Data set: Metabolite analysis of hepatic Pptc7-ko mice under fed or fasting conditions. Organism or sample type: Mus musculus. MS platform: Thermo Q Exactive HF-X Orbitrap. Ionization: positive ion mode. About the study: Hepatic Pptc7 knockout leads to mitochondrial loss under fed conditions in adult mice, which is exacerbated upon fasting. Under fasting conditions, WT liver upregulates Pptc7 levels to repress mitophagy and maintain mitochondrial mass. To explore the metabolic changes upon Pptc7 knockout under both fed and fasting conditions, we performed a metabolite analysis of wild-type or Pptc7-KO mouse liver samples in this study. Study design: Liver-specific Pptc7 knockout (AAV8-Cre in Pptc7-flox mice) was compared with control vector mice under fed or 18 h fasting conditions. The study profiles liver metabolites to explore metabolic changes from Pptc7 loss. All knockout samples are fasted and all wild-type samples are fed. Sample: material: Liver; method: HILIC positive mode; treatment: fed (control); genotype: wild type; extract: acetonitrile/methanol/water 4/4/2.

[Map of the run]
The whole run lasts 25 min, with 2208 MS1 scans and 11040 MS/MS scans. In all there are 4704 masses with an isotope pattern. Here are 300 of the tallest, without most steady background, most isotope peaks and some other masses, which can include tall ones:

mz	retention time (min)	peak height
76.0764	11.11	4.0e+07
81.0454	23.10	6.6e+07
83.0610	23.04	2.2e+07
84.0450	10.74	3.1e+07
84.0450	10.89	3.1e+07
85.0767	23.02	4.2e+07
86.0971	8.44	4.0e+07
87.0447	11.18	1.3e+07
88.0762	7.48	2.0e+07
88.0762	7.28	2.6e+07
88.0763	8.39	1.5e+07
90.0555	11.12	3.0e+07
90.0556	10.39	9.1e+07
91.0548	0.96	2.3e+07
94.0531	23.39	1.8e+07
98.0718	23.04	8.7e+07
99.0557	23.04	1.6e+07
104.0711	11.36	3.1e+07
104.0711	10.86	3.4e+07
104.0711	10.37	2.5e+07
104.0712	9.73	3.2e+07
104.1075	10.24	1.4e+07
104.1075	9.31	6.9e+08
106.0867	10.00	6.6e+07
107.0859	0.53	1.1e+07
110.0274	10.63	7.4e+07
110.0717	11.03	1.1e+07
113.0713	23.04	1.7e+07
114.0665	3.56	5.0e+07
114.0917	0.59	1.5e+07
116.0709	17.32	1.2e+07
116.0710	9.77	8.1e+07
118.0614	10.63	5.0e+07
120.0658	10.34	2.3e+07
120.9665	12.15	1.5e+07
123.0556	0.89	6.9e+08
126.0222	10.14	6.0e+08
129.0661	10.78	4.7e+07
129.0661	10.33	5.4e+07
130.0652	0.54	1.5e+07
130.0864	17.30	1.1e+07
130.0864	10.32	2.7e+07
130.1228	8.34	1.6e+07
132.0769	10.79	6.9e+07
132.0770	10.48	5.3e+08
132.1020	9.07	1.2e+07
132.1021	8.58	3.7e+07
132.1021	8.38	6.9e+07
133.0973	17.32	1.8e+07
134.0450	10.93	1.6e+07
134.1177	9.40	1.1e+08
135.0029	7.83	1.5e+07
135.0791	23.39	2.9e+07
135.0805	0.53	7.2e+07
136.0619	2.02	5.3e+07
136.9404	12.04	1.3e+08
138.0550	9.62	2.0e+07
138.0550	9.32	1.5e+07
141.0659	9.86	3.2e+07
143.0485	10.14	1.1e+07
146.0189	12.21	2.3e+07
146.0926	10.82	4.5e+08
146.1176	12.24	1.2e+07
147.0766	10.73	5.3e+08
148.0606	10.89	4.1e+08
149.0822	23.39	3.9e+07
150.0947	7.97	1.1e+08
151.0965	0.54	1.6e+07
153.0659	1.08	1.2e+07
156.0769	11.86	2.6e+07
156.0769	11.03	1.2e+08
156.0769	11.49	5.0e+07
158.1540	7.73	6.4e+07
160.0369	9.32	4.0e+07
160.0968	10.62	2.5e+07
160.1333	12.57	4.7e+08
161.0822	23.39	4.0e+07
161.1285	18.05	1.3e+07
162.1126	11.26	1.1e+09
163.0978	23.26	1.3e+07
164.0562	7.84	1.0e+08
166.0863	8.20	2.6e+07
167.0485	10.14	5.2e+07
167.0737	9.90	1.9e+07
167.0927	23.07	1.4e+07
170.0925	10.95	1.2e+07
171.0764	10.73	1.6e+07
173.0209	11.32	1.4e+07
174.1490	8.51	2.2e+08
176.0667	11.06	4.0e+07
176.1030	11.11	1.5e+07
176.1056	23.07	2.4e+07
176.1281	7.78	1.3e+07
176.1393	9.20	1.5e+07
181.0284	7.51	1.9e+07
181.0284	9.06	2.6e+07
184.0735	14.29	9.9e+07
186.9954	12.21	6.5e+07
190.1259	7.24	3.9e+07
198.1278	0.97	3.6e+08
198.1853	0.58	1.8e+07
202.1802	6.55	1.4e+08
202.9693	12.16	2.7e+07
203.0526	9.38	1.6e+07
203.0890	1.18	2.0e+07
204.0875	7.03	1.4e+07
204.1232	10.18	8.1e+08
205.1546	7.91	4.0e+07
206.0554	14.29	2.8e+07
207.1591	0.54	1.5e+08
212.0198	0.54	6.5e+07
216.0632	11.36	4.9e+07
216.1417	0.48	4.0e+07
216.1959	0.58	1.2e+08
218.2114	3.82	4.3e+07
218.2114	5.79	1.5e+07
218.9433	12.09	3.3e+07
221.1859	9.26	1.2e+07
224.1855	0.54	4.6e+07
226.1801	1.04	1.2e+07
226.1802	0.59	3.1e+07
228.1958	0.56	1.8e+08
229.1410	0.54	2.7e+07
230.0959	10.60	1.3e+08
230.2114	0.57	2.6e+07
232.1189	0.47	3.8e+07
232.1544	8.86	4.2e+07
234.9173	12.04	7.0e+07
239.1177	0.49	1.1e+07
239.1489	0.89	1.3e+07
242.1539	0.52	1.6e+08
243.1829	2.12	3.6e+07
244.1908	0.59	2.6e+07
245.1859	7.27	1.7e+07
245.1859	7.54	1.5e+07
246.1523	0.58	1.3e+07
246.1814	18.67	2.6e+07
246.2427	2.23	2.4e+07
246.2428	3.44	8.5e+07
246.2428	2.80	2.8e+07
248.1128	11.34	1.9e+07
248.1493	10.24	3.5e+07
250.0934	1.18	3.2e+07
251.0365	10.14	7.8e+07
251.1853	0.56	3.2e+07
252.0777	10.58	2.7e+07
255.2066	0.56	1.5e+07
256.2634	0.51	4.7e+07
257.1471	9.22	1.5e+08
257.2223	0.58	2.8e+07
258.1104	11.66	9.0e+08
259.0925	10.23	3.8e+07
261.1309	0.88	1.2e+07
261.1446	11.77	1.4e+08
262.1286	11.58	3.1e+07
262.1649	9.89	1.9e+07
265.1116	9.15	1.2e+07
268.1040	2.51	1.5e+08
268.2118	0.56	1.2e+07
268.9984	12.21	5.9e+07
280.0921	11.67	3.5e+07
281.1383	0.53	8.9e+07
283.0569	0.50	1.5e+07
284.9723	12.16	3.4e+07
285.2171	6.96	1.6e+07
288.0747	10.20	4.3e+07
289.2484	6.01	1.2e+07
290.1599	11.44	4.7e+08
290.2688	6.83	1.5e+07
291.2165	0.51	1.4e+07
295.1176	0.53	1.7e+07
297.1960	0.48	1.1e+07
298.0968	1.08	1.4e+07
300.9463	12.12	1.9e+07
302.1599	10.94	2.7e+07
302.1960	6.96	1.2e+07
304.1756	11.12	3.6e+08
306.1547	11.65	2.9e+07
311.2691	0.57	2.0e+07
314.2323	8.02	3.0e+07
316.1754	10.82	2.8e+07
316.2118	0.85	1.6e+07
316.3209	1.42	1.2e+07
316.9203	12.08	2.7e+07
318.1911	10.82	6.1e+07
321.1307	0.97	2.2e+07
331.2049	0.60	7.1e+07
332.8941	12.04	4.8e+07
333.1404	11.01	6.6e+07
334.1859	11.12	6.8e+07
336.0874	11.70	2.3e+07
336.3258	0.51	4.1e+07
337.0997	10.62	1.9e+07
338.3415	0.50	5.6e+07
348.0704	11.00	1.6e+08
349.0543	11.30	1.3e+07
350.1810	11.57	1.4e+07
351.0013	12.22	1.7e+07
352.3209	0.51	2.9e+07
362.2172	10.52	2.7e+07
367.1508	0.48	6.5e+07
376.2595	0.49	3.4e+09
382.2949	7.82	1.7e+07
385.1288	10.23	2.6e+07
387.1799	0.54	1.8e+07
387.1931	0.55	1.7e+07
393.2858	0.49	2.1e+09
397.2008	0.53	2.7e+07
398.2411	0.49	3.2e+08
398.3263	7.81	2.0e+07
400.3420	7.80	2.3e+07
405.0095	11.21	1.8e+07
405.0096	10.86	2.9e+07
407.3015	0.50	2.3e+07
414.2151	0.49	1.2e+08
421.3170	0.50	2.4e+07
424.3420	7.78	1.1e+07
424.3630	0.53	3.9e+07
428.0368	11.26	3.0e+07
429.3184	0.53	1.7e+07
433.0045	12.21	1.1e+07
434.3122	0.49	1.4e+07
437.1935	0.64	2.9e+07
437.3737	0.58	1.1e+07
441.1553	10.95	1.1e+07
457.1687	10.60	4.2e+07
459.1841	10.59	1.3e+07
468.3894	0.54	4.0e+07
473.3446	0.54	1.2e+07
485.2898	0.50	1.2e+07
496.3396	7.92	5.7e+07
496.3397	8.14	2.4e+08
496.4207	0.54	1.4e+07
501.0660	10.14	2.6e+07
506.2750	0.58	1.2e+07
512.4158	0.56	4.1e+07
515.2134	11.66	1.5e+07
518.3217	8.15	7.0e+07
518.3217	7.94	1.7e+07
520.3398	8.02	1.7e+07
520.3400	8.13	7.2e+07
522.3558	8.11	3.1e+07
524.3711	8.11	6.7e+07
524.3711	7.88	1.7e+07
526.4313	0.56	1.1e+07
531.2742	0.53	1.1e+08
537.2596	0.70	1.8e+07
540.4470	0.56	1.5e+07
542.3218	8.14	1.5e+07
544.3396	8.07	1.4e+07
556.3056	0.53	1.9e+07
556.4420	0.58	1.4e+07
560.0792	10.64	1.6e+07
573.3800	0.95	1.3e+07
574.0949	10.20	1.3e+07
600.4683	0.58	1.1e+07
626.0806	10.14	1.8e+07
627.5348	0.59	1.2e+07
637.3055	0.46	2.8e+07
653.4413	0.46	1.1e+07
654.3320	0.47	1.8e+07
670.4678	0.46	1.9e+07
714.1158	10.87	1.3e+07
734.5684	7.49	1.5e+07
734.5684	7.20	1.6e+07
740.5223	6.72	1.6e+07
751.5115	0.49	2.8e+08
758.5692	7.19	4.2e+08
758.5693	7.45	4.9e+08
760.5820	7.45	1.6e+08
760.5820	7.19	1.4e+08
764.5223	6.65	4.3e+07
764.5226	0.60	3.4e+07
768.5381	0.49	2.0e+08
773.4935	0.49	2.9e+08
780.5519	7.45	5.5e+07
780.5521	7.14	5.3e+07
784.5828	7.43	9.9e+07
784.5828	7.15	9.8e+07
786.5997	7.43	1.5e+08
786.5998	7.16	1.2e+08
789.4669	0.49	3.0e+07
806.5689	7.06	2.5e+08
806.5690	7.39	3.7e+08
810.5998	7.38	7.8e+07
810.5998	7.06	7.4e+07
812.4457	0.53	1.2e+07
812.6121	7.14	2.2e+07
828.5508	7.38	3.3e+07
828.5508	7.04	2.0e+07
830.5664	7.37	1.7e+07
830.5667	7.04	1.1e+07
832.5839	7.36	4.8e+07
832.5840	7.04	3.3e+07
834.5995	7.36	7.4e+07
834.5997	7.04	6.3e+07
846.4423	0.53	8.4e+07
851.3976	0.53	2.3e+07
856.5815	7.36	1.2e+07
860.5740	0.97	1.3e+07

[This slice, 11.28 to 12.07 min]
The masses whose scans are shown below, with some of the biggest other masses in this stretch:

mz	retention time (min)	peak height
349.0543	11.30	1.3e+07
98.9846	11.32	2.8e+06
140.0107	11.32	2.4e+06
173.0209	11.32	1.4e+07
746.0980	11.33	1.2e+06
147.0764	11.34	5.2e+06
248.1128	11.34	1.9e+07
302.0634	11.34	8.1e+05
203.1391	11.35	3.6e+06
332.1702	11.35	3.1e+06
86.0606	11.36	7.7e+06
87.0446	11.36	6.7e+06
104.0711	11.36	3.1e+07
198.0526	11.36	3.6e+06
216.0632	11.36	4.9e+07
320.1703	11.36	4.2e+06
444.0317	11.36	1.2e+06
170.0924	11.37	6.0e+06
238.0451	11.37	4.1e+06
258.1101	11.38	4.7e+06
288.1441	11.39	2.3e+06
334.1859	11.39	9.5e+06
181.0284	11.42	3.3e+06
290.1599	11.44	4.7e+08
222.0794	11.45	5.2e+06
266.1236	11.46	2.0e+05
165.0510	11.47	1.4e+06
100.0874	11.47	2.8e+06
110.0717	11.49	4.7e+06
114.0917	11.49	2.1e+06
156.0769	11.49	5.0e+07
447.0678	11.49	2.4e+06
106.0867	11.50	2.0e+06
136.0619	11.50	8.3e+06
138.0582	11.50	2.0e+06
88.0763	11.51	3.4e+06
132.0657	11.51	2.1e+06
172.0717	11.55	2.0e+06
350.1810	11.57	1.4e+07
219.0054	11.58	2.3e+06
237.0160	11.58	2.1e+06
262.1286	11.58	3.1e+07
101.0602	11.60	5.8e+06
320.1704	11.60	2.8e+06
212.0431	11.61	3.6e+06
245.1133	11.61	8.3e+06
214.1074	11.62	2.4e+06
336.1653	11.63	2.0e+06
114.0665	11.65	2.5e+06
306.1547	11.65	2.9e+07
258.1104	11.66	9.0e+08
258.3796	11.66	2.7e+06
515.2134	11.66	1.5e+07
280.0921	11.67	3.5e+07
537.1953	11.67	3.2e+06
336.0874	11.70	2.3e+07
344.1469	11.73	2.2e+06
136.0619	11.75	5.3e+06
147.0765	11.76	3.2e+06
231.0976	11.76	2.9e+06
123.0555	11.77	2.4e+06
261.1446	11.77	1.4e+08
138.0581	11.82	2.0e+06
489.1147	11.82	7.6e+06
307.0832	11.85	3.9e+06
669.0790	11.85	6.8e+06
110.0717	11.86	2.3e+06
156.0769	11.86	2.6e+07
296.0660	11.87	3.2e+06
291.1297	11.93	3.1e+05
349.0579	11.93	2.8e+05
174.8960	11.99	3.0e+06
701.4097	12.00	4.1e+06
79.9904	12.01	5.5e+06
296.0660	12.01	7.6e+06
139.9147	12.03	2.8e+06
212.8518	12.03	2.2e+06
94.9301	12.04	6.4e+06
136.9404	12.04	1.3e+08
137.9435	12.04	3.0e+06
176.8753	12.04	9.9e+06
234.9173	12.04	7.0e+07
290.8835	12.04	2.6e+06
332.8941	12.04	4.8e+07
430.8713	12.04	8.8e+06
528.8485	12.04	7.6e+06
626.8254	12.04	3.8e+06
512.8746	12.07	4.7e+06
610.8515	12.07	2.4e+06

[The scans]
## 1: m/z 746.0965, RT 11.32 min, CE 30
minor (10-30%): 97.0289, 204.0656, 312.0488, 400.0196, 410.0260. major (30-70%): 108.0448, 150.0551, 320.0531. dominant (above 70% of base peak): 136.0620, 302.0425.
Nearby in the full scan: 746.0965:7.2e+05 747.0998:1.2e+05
Fragments with one fitting formula: 150.0551 C8H8NO2+, 136.0620 C5H6N5+, 108.0448 C6H6NO+, 97.0289 C5H5O2+. Often a marker: 136.0620 (protonated adenine); isomers are possible. Formula: undetermined. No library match.

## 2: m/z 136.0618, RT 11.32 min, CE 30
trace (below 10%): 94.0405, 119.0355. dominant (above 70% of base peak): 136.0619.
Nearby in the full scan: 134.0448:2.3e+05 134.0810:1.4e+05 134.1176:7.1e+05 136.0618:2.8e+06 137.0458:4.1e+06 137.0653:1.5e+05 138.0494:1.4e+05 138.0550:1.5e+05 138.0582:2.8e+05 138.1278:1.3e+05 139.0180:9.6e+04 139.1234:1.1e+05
Composition C5H6N5+; not identified further. Possibly formed in the source. Confidence 1.00.
Assigned peaks:
m/z 94.0405 C4H4N3+ loss of CH2N2
m/z 119.0355 C5H3N4+ loss of NH3
m/z 136.0619 C5H6N5+ (precursor)

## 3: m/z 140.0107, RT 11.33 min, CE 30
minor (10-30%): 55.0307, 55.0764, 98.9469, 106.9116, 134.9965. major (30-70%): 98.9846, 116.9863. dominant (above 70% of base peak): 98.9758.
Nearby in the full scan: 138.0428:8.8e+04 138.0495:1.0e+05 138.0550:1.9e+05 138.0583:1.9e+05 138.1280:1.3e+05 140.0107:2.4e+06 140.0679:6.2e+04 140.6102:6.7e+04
Reads as inorganic or metal-containing ion. Confidence 0.80.

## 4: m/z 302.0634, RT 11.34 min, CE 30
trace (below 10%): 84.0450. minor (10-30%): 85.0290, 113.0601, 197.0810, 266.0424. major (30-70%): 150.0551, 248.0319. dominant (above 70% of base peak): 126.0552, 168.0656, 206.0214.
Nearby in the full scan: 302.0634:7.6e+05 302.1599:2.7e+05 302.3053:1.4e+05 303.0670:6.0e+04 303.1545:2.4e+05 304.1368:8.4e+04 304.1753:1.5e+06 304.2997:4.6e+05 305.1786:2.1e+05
[M+H]+ of C8H16NO9P; best candidate, uncertain: N-Acetyl-D-Glucosamine 6-Phosphate, CC(=O)NC1C(O)OC(COP(=O)(O)O)C(O)C1O. Confidence 0.59.
Assigned peaks:
m/z 84.0450 C4H6NO+
m/z 85.0290 C4H5O2+
m/z 113.0601 C6H9O2+
m/z 126.0552 C6H8NO2+
m/z 150.0551 C8H8NO2+
m/z 206.0214 C6H9NO5P+
m/z 248.0319 C8H11NO6P+ loss of 3 H2O
m/z 266.0424 C8H13NO7P+ loss of 2 H2O
Candidates for C8H16NO9P [M+H]+, with the chance of each:
N-Acetyl-D-Glucosamine 6-Phosphate, CC(=O)NC1C(O)OC(COP(=O)(O)O)C(O)C1O (0.59)
CC(=O)NC(C=O)C(O)C(O)C(O)COP(=O)(O)O (0.10)
CC(=O)C1(O)OC(COP(=O)(O)O)C(O)C(O)C1N (0.04)
something else (0.27)

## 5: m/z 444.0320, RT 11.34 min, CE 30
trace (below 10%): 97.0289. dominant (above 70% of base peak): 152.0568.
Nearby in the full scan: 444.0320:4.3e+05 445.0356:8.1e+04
[M+H]+ of C10H15N5O11P2, probably Guanosine diphosphate, Nc1nc(=O)c2ncn(C3OC(COP(=O)(O)OP(=O)(O)O)C(O)C3O)c2[nH]1. Confidence 0.74. Likely class: Purine nucleotides.
Assigned peaks:
m/z 97.0289 C5H5O2+
Candidates for C10H15N5O11P2 [M+H]+, with the chance of each:
Guanosine diphosphate, Nc1nc(=O)c2ncn(C3OC(COP(=O)(O)OP(=O)(O)O)C(O)C3O)c2[nH]1 (0.74)
something else (0.26)

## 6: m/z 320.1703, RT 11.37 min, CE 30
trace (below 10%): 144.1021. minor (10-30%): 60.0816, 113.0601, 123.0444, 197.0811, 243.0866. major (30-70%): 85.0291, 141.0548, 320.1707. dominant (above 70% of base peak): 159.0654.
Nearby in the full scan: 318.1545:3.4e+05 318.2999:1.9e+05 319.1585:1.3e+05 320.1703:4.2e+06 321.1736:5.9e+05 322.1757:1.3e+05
Ion C14H26NO7+, likely [M+H]+ of C14H25NO7; structure open. Confidence 0.97. Likely class: Fatty Acyls.
Assigned peaks:
m/z 60.0816 C3H10N+
m/z 85.0291 C4H5O2+
m/z 113.0601 C6H9O2+
m/z 123.0444 C7H7O2+
m/z 141.0548 C7H9O3+
m/z 144.1021 C7H14NO2+
m/z 159.0654 C7H11O4+
m/z 243.0866 C11H15O6+
m/z 320.1707 C14H26NO7+ (precursor)

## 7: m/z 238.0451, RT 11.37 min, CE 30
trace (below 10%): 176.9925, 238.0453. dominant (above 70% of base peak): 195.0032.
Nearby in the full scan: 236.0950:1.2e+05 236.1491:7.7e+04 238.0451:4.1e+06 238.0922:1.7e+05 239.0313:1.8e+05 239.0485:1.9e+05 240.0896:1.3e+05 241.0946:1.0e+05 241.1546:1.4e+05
[M+Na]+ of C5H14NO6P; best candidate, uncertain: glycerol-3-phosphoethanolamine, NCCOP(=O)(O)OCC(O)CO. Confidence 0.61. Likely class: Glycerophospholipids.
Assigned peaks:
m/z 176.9925 C3H7NaO5P+ loss of C2H7NO
m/z 195.0032 C3H9NaO6P+ loss of C2H5N
m/z 238.0453 C5H14NNaO6P+ (precursor)
Candidates for C5H14NO6P [M+Na]+, with the chance of each:
glycerol-3-phosphoethanolamine, NCCOP(=O)(O)OCC(O)CO (0.61)
something else (0.39)

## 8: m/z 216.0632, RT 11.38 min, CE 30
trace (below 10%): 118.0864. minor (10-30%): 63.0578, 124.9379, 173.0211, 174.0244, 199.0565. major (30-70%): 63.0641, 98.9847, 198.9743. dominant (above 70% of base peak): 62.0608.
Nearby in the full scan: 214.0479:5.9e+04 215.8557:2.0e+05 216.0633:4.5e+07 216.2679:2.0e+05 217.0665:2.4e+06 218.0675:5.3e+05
Elutes with scan 7, and together they fit one molecule, C5H14NO6P, as [M+Na]+ there and [M+H]+ here. [M+H]+ of C5H14NO6P, probably glycerol-3-phosphoethanolamine, NCCOP(=O)(O)OCC(O)CO. Some main peaks are unassigned, so the spectrum may be mixed.

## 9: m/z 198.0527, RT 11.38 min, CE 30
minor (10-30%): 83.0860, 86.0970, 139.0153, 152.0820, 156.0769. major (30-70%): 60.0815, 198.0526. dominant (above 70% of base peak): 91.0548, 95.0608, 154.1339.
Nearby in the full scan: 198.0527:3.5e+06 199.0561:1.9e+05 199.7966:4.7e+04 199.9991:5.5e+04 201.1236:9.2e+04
Ion formula probably C5H13NO5P+. Another ion of the same compound would help confirm this.

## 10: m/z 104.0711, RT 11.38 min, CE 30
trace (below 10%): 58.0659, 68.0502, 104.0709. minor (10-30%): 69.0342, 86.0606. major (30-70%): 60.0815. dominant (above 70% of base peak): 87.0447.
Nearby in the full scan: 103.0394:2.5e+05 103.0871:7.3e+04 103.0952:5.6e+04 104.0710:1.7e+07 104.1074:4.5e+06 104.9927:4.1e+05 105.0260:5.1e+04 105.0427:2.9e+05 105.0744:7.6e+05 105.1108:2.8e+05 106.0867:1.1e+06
[M+H]+ of C4H9NO2, probably gamma-Aminobutyric acid, NCCCC(=O)O. Confidence 0.72.
Assigned peaks:
m/z 58.0659 C3H8N+ loss of CH2O2
m/z 60.0815 C3H10N+ loss of CO2
m/z 69.0342 C4H5O+ loss of H2O + NH3
m/z 86.0606 C4H8NO+ loss of H2O
m/z 87.0447 C4H7O2+ loss of NH3
m/z 104.0709 C4H10NO2+ (precursor)
Candidates for C4H9NO2 [M+H]+, with the chance of each:
gamma-Aminobutyric acid, NCCCC(=O)O (0.72)
something else (0.28)

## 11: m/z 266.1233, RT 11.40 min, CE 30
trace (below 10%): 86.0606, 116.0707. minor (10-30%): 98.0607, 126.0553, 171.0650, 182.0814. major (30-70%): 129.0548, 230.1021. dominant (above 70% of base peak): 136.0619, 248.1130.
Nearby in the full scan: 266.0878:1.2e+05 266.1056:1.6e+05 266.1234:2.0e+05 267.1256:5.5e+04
Ion C10H20NO7+, likely [M+H]+ of C10H19NO7; structure open. Confidence 0.79. The spectrum may be mixed.
Assigned peaks:
m/z 86.0606 C4H8NO+
m/z 98.0607 C5H8NO+
m/z 116.0707 C5H10NO2+
m/z 126.0553 C6H8NO2+
m/z 129.0548 C6H9O3+
m/z 136.0619 C4H10NO4+
m/z 171.0650 C8H11O4+
m/z 182.0814 C9H12NO3+
m/z 230.1021 C10H16NO5+ loss of 2 H2O
m/z 248.1130 C10H18NO6+ loss of H2O
Candidates for C10H19NO7 [M+H]+, with the chance of each:
1-[(3-carboxypropyl)amino]-1-deoxy-fructofuranose, O=C(O)CCCNCC1(O)OC(CO)C(O)C1O (0.18)
O=C(O)CCCNCC1(O)OCC(O)C(O)C1O (0.07)
O=CC(NCCCC(=O)O)C(O)C(O)C(O)CO (in silico) (0.04)
O=C(O)CCCNC1C(O)OC(CO)C(O)C1O (0.04)
something else (0.67)

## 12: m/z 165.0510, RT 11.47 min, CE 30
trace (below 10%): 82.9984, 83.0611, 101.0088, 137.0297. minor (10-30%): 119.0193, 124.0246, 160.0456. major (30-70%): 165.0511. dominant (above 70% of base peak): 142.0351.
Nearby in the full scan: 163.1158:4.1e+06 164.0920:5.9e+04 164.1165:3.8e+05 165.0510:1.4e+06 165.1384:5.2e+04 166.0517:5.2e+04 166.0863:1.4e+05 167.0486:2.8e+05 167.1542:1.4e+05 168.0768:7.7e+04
Likely magnesium adduct ion: MgC6H9N2O2+. Confidence 0.94.

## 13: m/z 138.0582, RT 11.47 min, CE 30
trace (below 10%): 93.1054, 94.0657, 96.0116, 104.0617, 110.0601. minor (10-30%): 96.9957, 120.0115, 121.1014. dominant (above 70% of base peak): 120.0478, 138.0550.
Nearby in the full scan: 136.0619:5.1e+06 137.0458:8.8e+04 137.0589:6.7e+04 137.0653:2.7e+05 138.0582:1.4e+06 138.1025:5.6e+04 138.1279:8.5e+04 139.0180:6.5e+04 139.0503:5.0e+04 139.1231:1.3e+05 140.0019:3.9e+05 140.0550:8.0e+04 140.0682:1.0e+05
Mass differences fit H2O to 120.0478. Tentative formulas, best first: C4H12NO2S+, score 0.60. If right, neutral C4H11NO2S, [M+H]+. Assuming C4H12NO2S+: assigned ions: 120.0478 C4H10NOS+, 96.0116 CH6NO2S+. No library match.

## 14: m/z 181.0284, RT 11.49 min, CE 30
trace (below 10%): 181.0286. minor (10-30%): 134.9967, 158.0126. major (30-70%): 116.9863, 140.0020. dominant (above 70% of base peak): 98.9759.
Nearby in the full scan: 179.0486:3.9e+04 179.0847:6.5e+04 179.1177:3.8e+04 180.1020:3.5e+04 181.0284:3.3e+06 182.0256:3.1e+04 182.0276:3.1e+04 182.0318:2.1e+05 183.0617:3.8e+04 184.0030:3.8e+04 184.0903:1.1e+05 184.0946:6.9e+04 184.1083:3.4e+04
Likely calcium adduct ion: CaC6H9N2O2+. Confidence 0.89.

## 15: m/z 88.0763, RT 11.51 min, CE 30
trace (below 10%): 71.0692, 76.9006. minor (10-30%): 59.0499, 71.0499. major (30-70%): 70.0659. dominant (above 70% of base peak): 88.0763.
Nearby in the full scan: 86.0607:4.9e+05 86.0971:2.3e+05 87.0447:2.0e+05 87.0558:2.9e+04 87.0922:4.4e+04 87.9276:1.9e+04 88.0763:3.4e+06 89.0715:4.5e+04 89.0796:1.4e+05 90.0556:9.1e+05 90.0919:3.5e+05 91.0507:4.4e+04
Ion C4H10NO+, likely [M+H]+ of C4H9NO; structure open. Confidence 0.86.
Assigned peaks:
m/z 59.0499 C3H7O+ loss of CH3N
m/z 70.0659 C4H8N+ loss of H2O
m/z 71.0499 C4H7O+ loss of NH3
m/z 88.0763 C4H10NO+ (precursor)
Candidates for C4H9NO [M+H]+, with the chance of each:
3-aminobut-3-en-2-ol, C=C(N)C(C)O (0.12)
1-aminobut-3-en-1-ol, C=CCC(N)O (0.04)
2-methylazetidin-2-ol, CC1(O)CCN1 (0.04)
something else (0.80)

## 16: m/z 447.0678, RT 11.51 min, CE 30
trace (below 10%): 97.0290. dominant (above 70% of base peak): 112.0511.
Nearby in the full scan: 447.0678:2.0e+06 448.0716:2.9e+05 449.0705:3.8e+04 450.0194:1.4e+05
[M+H]+ of C11H20N4O11P2; probably Cdp-ethanolamine, NCCOP(=O)(O)OP(=O)(O)OCC1OC(n2ccc(N)nc2=O)C(O)C1O or a near isomer. Confidence 0.82. Likely class: Pyrimidine nucleotides.
Assigned peaks:
m/z 112.0511 C4H6N3O+
Candidates for C11H20N4O11P2 [M+H]+, with the chance of each:
Cdp-ethanolamine, NCCOP(=O)(O)OP(=O)(O)OCC1OC(n2ccc(N)nc2=O)C(O)C1O (0.24)
something else (0.76)

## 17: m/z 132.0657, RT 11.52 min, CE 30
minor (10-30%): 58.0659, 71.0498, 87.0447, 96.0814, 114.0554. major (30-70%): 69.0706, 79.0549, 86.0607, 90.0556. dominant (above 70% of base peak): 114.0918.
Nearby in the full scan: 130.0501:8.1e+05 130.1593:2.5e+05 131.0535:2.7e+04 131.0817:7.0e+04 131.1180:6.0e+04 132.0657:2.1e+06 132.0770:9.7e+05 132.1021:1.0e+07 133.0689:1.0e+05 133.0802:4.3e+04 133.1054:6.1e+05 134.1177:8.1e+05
Ion C5H10NO3+, likely [M+H]+ of C5H9NO3; structure open. The spectrum may be mixed.

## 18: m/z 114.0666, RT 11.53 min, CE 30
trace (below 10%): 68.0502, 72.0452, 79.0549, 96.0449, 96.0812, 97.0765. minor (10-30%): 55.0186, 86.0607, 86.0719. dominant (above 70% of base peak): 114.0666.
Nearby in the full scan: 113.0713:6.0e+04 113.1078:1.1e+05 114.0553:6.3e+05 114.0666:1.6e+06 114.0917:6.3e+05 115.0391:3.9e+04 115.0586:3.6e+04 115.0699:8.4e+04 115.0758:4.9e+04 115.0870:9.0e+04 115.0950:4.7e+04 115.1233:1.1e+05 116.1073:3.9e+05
Composition C4H8N3O+; not identified further. This scan alone may not settle the call.

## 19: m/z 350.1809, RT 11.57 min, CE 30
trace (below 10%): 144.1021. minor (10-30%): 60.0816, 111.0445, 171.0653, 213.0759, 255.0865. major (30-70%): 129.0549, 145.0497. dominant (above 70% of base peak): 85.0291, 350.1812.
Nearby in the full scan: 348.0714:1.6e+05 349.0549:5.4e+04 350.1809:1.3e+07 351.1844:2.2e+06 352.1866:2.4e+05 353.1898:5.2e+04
Tentatively the lipid CAR 8:1;O4 (C15H27NO8, [M+H]+). Confidence 0.64.
Assigned peaks:
m/z 60.0816 C3H10N+
m/z 85.0291 C4H5O2+
m/z 111.0445 C6H7O2+
m/z 129.0549 C6H9O3+
m/z 144.1021 C7H14NO2+
m/z 145.0497 C6H9O4+
m/z 171.0653 C8H11O4+
m/z 255.0865 C12H15O6+
m/z 350.1812 C15H28NO8+ (precursor)

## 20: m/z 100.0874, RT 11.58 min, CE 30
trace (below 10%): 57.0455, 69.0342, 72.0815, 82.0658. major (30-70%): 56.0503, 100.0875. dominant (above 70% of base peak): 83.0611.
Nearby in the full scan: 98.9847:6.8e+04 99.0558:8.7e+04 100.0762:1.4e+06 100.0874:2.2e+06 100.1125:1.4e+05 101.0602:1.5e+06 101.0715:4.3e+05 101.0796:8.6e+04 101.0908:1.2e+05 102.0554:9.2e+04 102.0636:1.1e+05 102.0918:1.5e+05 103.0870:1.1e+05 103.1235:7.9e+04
Ion C4H10N3+, likely [M+H]+ of C4H9N3; structure open. Confidence 0.79.
Assigned peaks:
m/z 56.0503 C3H6N+ loss of CH4N2
m/z 83.0611 C4H7N2+ loss of NH3
m/z 100.0875 C4H10N3+ (precursor)

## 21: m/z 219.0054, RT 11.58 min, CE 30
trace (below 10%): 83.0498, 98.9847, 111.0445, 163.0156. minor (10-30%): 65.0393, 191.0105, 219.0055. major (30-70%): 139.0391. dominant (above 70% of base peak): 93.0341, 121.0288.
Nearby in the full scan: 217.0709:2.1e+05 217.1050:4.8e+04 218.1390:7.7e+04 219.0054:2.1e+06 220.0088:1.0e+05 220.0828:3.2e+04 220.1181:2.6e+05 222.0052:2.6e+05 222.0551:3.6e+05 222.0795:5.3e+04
Ion C7H8O6P+, likely [M+H]+ of C7H7O6P; structure open. Confidence 0.73.
Assigned peaks:
m/z 65.0393 C5H5+
m/z 83.0498 C5H7O+
m/z 93.0341 C6H5O+
m/z 98.9847 H4O4P+
m/z 111.0445 C6H7O2+
m/z 121.0288 C7H5O2+ loss of H3PO4
m/z 139.0391 C7H7O3+ loss of HPO3
m/z 163.0156 C5H8O4P+ loss of C2O2
m/z 191.0105 C6H8O5P+ loss of CO
m/z 219.0055 C7H8O6P+ (precursor)

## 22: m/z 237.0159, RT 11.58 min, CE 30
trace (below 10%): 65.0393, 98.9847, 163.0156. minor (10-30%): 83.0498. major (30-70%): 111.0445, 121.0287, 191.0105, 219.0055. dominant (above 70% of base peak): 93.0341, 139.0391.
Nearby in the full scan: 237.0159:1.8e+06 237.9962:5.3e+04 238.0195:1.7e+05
Ion C7H10O7P+, likely [M+H]+ of C7H9O7P; structure open. Confidence 0.77.
Assigned peaks:
m/z 65.0393 C5H5+
m/z 83.0498 C5H7O+
m/z 93.0341 C6H5O+
m/z 98.9847 H4O4P+
m/z 111.0445 C6H7O2+
m/z 121.0287 C7H5O2+
m/z 139.0391 C7H7O3+ loss of H3PO4
m/z 163.0156 C5H8O4P+ loss of C2H2O3
m/z 191.0105 C6H8O5P+ loss of CH2O2
m/z 219.0055 C7H8O6P+ loss of H2O

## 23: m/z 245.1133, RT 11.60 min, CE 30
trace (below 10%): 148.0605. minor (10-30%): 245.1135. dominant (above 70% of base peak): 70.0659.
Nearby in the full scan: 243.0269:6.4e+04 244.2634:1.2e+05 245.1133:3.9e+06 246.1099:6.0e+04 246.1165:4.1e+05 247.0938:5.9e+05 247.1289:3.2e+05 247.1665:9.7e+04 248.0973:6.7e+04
[M+H]+ of C10H16N2O5; probably Prolylglutamic acid, O=C(O)CCC(NC(=O)C1CCCN1)C(=O)O or a near isomer. Confidence 0.80. Likely class: Carboxylic acids and derivatives.
Assigned peaks:
m/z 70.0659 C4H8N+
m/z 245.1135 C10H17N2O5+ (precursor)

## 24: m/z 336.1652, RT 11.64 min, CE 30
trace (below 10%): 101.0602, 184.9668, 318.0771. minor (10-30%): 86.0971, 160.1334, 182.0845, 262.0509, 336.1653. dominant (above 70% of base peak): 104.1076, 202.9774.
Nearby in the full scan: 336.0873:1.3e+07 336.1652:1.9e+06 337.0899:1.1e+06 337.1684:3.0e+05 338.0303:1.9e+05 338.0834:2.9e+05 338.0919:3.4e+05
Fragments with one fitting formula: 160.1334 C8H18NO2+, 104.1076 C5H14NO+, 101.0602 C5H9O2+, 86.0971 C5H12N+. Often a marker: 104.1076 (choline); isomers are possible. Formula: undetermined. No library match. The spectrum may be mixed.

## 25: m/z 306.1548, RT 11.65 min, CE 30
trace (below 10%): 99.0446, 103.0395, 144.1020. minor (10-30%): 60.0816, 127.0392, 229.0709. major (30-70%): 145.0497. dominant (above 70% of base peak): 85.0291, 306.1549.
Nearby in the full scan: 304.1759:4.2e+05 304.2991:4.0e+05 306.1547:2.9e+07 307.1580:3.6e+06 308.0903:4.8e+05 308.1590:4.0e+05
Probably CAR 6:1;O3, C13H23NO7, as [M+H]+. Confidence 0.85.
Assigned peaks:
m/z 60.0816 C3H10N+
m/z 85.0291 C4H5O2+
m/z 103.0395 C4H7O3+
m/z 127.0392 C6H7O3+
m/z 144.1020 C7H14NO2+
m/z 145.0497 C6H9O4+
m/z 229.0709 C10H13O6+
m/z 306.1549 C13H24NO7+ (precursor)

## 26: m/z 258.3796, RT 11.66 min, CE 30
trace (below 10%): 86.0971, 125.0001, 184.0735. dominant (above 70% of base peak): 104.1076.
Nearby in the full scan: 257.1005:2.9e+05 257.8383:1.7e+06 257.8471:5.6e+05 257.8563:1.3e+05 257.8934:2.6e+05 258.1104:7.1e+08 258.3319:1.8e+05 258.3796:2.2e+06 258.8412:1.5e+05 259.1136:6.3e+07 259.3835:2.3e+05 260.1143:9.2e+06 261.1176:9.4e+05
Formula: undetermined. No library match. The spectrum may be mixed.

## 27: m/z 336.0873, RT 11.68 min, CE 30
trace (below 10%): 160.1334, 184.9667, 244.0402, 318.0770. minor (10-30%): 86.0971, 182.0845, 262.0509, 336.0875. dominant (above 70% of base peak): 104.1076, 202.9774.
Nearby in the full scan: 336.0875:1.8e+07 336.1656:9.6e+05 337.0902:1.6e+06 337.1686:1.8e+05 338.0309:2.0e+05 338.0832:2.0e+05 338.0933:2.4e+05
Fragments with one fitting formula: 104.1076 C5H14NO+, 86.0971 C5H12N+. Often a marker: 104.1076 (choline); isomers are possible. Tentative formulas, best first: C11H20N3O5P2+, score 0.46. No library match.

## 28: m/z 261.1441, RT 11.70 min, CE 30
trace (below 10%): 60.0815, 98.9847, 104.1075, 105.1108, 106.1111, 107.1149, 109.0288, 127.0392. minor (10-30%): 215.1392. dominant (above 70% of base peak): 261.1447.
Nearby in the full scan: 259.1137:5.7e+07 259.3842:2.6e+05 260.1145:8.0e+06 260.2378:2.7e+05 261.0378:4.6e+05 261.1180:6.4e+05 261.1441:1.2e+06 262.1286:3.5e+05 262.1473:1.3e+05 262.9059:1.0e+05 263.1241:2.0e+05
Composition C11H21N2O5+; not identified further. Confidence 0.97. Likely class: Carboxylic acids and derivatives. This scan alone may not settle the call.
Assigned peaks:
m/z 104.1075 C5H14NO+
m/z 109.0288 C6H5O2+
m/z 127.0392 C6H7O3+
m/z 215.1392 C10H19N2O3+ loss of CH2O2
m/z 261.1447 C11H21N2O5+ (precursor)

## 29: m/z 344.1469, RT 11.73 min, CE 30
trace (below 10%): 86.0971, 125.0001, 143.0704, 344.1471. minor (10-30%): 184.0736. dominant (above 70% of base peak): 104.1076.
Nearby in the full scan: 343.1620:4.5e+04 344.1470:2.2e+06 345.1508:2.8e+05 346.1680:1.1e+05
Tentatively the lipid LPC 4:0;O (C12H26NO8P, [M+H]+). Confidence 0.69.
Assigned peaks:
m/z 86.0971 C5H12N+
m/z 104.1076 C5H14NO+
m/z 143.0704 C7H11O3+
m/z 184.0736 C5H15NO4P+
m/z 344.1471 C12H27NO8P+ (precursor)

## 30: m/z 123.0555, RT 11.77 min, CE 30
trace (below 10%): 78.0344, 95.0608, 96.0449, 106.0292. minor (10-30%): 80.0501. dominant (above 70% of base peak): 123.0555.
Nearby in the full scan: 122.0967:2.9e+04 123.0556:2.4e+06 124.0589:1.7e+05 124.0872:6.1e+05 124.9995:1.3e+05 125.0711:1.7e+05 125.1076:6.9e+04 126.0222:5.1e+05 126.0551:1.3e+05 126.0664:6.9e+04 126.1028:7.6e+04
[M+H]+ of C6H6N2O; best candidate, uncertain: Nicotinamide, NC(=O)c1cccnc1. Confidence 0.65. Likely class: Pyridines and derivatives.
Assigned peaks:
m/z 78.0344 C5H4N+ loss of CH3NO
m/z 80.0501 C5H6N+ loss of HNCO
m/z 96.0449 C5H6NO+ loss of HCN
m/z 106.0292 C6H4NO+ loss of NH3
m/z 123.0555 C6H7N2O+ (precursor)
Candidates for C6H6N2O [M+H]+, with the chance of each:
Nicotinamide, NC(=O)c1cccnc1 (0.65)
something else (0.35)

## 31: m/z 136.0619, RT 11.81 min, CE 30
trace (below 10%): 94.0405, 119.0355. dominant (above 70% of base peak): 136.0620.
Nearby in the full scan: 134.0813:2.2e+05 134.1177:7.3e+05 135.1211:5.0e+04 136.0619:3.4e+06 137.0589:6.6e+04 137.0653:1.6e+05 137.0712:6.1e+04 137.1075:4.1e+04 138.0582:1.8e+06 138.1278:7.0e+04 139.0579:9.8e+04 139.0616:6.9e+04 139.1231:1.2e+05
Composition C5H6N5+; not identified further. Possibly formed in the source. Confidence 1.00.
Assigned peaks:
m/z 94.0405 C4H4N3+ loss of CH2N2
m/z 119.0355 C5H3N4+ loss of NH3
m/z 136.0620 C5H6N5+ (precursor)

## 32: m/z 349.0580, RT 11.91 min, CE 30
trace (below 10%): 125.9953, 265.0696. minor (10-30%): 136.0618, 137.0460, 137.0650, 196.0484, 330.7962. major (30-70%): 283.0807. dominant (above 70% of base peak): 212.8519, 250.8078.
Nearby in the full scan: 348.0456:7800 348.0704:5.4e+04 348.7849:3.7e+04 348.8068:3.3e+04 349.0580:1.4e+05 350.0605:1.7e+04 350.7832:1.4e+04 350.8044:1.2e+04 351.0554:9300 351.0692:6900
Ion formula probably C9H18KN4O6S+. Another ion of the same compound would help confirm this. Some main peaks are unassigned, so the spectrum may be mixed.

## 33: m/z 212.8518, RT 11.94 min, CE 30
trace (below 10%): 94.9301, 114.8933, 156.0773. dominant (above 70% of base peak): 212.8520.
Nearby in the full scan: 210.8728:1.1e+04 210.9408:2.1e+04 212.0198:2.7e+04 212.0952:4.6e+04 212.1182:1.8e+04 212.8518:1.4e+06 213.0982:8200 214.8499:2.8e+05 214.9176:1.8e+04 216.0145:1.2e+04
Reads as inorganic or metal-containing ion. This scan alone may not settle the call. Confidence 0.78.

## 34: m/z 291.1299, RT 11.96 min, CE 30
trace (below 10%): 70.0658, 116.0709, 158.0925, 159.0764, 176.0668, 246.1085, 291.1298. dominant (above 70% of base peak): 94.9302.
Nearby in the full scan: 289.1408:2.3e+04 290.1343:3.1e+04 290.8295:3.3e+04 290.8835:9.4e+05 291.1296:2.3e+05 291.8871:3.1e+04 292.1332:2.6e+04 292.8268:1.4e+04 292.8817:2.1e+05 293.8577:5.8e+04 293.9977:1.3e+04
Composition C10H19N4O6+; not identified further. Some main peaks are unassigned, so the spectrum may be mixed. The spectrum may be mixed.

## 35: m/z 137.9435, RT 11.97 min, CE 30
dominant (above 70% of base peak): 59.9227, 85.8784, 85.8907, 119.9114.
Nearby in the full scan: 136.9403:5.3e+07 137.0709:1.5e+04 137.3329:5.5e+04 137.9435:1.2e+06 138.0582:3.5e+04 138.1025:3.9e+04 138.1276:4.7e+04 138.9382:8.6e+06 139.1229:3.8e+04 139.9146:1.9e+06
Reads as inorganic or metal-containing ion. Confidence 0.65.

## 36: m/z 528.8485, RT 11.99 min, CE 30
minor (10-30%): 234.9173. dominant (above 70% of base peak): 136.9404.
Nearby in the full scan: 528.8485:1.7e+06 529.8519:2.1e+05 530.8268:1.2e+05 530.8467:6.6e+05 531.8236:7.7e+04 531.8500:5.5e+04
Reads as inorganic or metal-containing ion. This scan alone may not settle the call. Confidence 0.78.

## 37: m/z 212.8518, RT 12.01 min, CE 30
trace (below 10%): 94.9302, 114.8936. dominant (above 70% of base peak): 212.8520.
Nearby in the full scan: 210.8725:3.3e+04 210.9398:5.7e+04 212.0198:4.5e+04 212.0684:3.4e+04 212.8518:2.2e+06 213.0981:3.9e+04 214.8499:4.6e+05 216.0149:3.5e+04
Reads as inorganic or metal-containing ion. This scan alone may not settle the call. Confidence 0.78.

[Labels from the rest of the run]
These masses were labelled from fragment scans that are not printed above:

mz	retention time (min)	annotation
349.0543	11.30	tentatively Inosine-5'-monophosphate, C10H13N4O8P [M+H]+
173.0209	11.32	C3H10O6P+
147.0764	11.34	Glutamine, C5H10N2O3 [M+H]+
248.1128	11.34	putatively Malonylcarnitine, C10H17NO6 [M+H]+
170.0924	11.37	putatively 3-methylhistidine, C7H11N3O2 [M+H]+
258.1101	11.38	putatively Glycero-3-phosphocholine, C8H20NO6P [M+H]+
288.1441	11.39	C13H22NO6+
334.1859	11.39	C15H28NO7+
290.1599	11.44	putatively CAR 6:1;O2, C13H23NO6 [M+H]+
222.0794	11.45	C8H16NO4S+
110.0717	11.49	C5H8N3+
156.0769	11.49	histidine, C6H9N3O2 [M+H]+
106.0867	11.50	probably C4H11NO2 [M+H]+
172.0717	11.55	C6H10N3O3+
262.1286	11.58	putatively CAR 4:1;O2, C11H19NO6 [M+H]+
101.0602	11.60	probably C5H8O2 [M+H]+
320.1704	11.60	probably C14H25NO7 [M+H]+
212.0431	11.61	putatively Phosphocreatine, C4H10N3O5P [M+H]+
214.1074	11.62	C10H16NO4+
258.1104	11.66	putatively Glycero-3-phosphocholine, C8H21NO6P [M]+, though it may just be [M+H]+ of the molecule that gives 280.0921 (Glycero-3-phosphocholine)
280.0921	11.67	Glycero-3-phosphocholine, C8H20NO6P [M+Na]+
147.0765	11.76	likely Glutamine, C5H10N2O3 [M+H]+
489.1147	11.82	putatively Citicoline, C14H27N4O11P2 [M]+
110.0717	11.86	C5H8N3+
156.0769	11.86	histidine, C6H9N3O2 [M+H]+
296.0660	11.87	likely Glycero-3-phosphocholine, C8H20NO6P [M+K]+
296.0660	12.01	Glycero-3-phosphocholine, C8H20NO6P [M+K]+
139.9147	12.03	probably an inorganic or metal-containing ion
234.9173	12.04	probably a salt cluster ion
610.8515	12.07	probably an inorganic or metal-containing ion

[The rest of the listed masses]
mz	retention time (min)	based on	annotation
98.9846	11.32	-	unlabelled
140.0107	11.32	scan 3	probably an inorganic or metal-containing ion
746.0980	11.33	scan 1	unlabelled
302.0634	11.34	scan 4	tentatively N-Acetyl-D-Glucosamine 6-Phosphate, C8H16NO9P [M+H]+
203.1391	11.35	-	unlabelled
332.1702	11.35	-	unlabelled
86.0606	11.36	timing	probably [M+H-H2O]+ of the molecule that gives 104.0711 (likely gamma-Aminobutyric acid)
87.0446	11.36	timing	probably [M+H-NH3]+ of the molecule that gives 104.0711 (likely gamma-Aminobutyric acid)
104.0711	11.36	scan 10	likely gamma-Aminobutyric acid, C4H9NO2 [M+H]+
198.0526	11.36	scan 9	tentatively C5H13NO5P+
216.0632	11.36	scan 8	likely glycerol-3-phosphoethanolamine, C5H14NO6P [M+H]+ (the spectrum may be mixed)
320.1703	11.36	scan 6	probably C14H25NO7 [M+H]+
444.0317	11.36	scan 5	likely Guanosine diphosphate, C10H15N5O11P2 [M+H]+
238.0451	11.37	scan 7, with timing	probably [M+Na]+ of the molecule that gives 216.0632 (likely glycerol-3-phosphoethanolamine)
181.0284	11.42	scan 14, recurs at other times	probably a calcium adduct ion (perhaps background, or a peak's tail)
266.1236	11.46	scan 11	probably C10H19NO7 [M+H]+ (the spectrum may be mixed)
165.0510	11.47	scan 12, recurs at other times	probably a magnesium adduct ion (perhaps background, or a peak's tail)
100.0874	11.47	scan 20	probably C4H9N3 [M+H]+
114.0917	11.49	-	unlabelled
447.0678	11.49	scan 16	likely Cdp-ethanolamine or an isomer, C11H20N4O11P2 [M+H]+
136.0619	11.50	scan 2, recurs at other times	C5H6N5+ (perhaps background, or a peak's tail)
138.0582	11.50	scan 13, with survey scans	probably an isotope peak of 136.0619
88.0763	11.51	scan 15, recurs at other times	probably C4H9NO [M+H]+ (perhaps background, or a peak's tail)
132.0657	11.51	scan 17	probably C5H9NO3 [M+H]+ (the spectrum may be mixed)
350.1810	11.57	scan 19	tentatively CAR 8:1;O4, C15H27NO8 [M+H]+
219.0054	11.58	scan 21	probably C7H7O6P [M+H]+
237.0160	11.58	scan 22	probably C7H9O7P [M+H]+
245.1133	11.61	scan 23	likely Prolylglutamic acid or an isomer, C10H16N2O5 [M+H]+
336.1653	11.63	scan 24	unlabelled
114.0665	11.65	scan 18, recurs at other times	probably C4H8N3O+ (perhaps background, or a peak's tail)
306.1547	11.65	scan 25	likely CAR 6:1;O3, C13H23NO7 [M+H]+
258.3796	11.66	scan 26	unlabelled
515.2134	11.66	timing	probably [2M+H]+ of the molecule that gives 280.0921 (Glycero-3-phosphocholine)
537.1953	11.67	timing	probably [2M+Na]+ of the molecule that gives 280.0921 (Glycero-3-phosphocholine)
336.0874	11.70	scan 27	unlabelled
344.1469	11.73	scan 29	tentatively LPC 4:0;O, C12H26NO8P [M+H]+
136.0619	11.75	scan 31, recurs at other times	C5H6N5+ (perhaps background, or a peak's tail)
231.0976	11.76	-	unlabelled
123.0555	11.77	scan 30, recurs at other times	tentatively Nicotinamide, C6H6N2O [M+H]+ (perhaps background, or a peak's tail)
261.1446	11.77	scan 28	probably C11H21N2O5+
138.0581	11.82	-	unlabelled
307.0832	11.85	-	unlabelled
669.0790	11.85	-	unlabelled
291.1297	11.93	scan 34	probably C10H19N4O6+ (the spectrum may be mixed)
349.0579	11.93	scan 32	tentatively C9H18KN4O6S+ (the spectrum may be mixed)
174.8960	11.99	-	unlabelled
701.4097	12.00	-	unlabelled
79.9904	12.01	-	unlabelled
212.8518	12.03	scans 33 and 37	probably an inorganic or metal-containing ion
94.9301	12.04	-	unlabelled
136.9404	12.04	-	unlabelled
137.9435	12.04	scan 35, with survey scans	probably an isotope peak of 136.9404
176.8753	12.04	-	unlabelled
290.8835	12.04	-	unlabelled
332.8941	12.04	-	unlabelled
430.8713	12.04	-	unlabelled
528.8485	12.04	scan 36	probably an inorganic or metal-containing ion
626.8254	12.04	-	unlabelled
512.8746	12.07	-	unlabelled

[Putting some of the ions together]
- At 11.36 min, 2 masses probably come from one molecule, likely glycerol-3-phosphoethanolamine (C5H14NO6P): 216.0632 [M+H]+ and 238.0451 [M+Na]+.
- At 11.36 min, 3 masses probably come from one molecule, likely gamma-Aminobutyric acid (C4H9NO2): 104.0711 [M+H]+, 86.0606 [M+H-H2O]+ and 87.0446 [M+H-NH3]+.
- At 11.67 min, 3 masses probably come from one molecule, Glycero-3-phosphocholine (C8H20NO6P): 280.0921 [M+Na]+, 515.2134 [2M+H]+ and 537.1953 [2M+Na]+.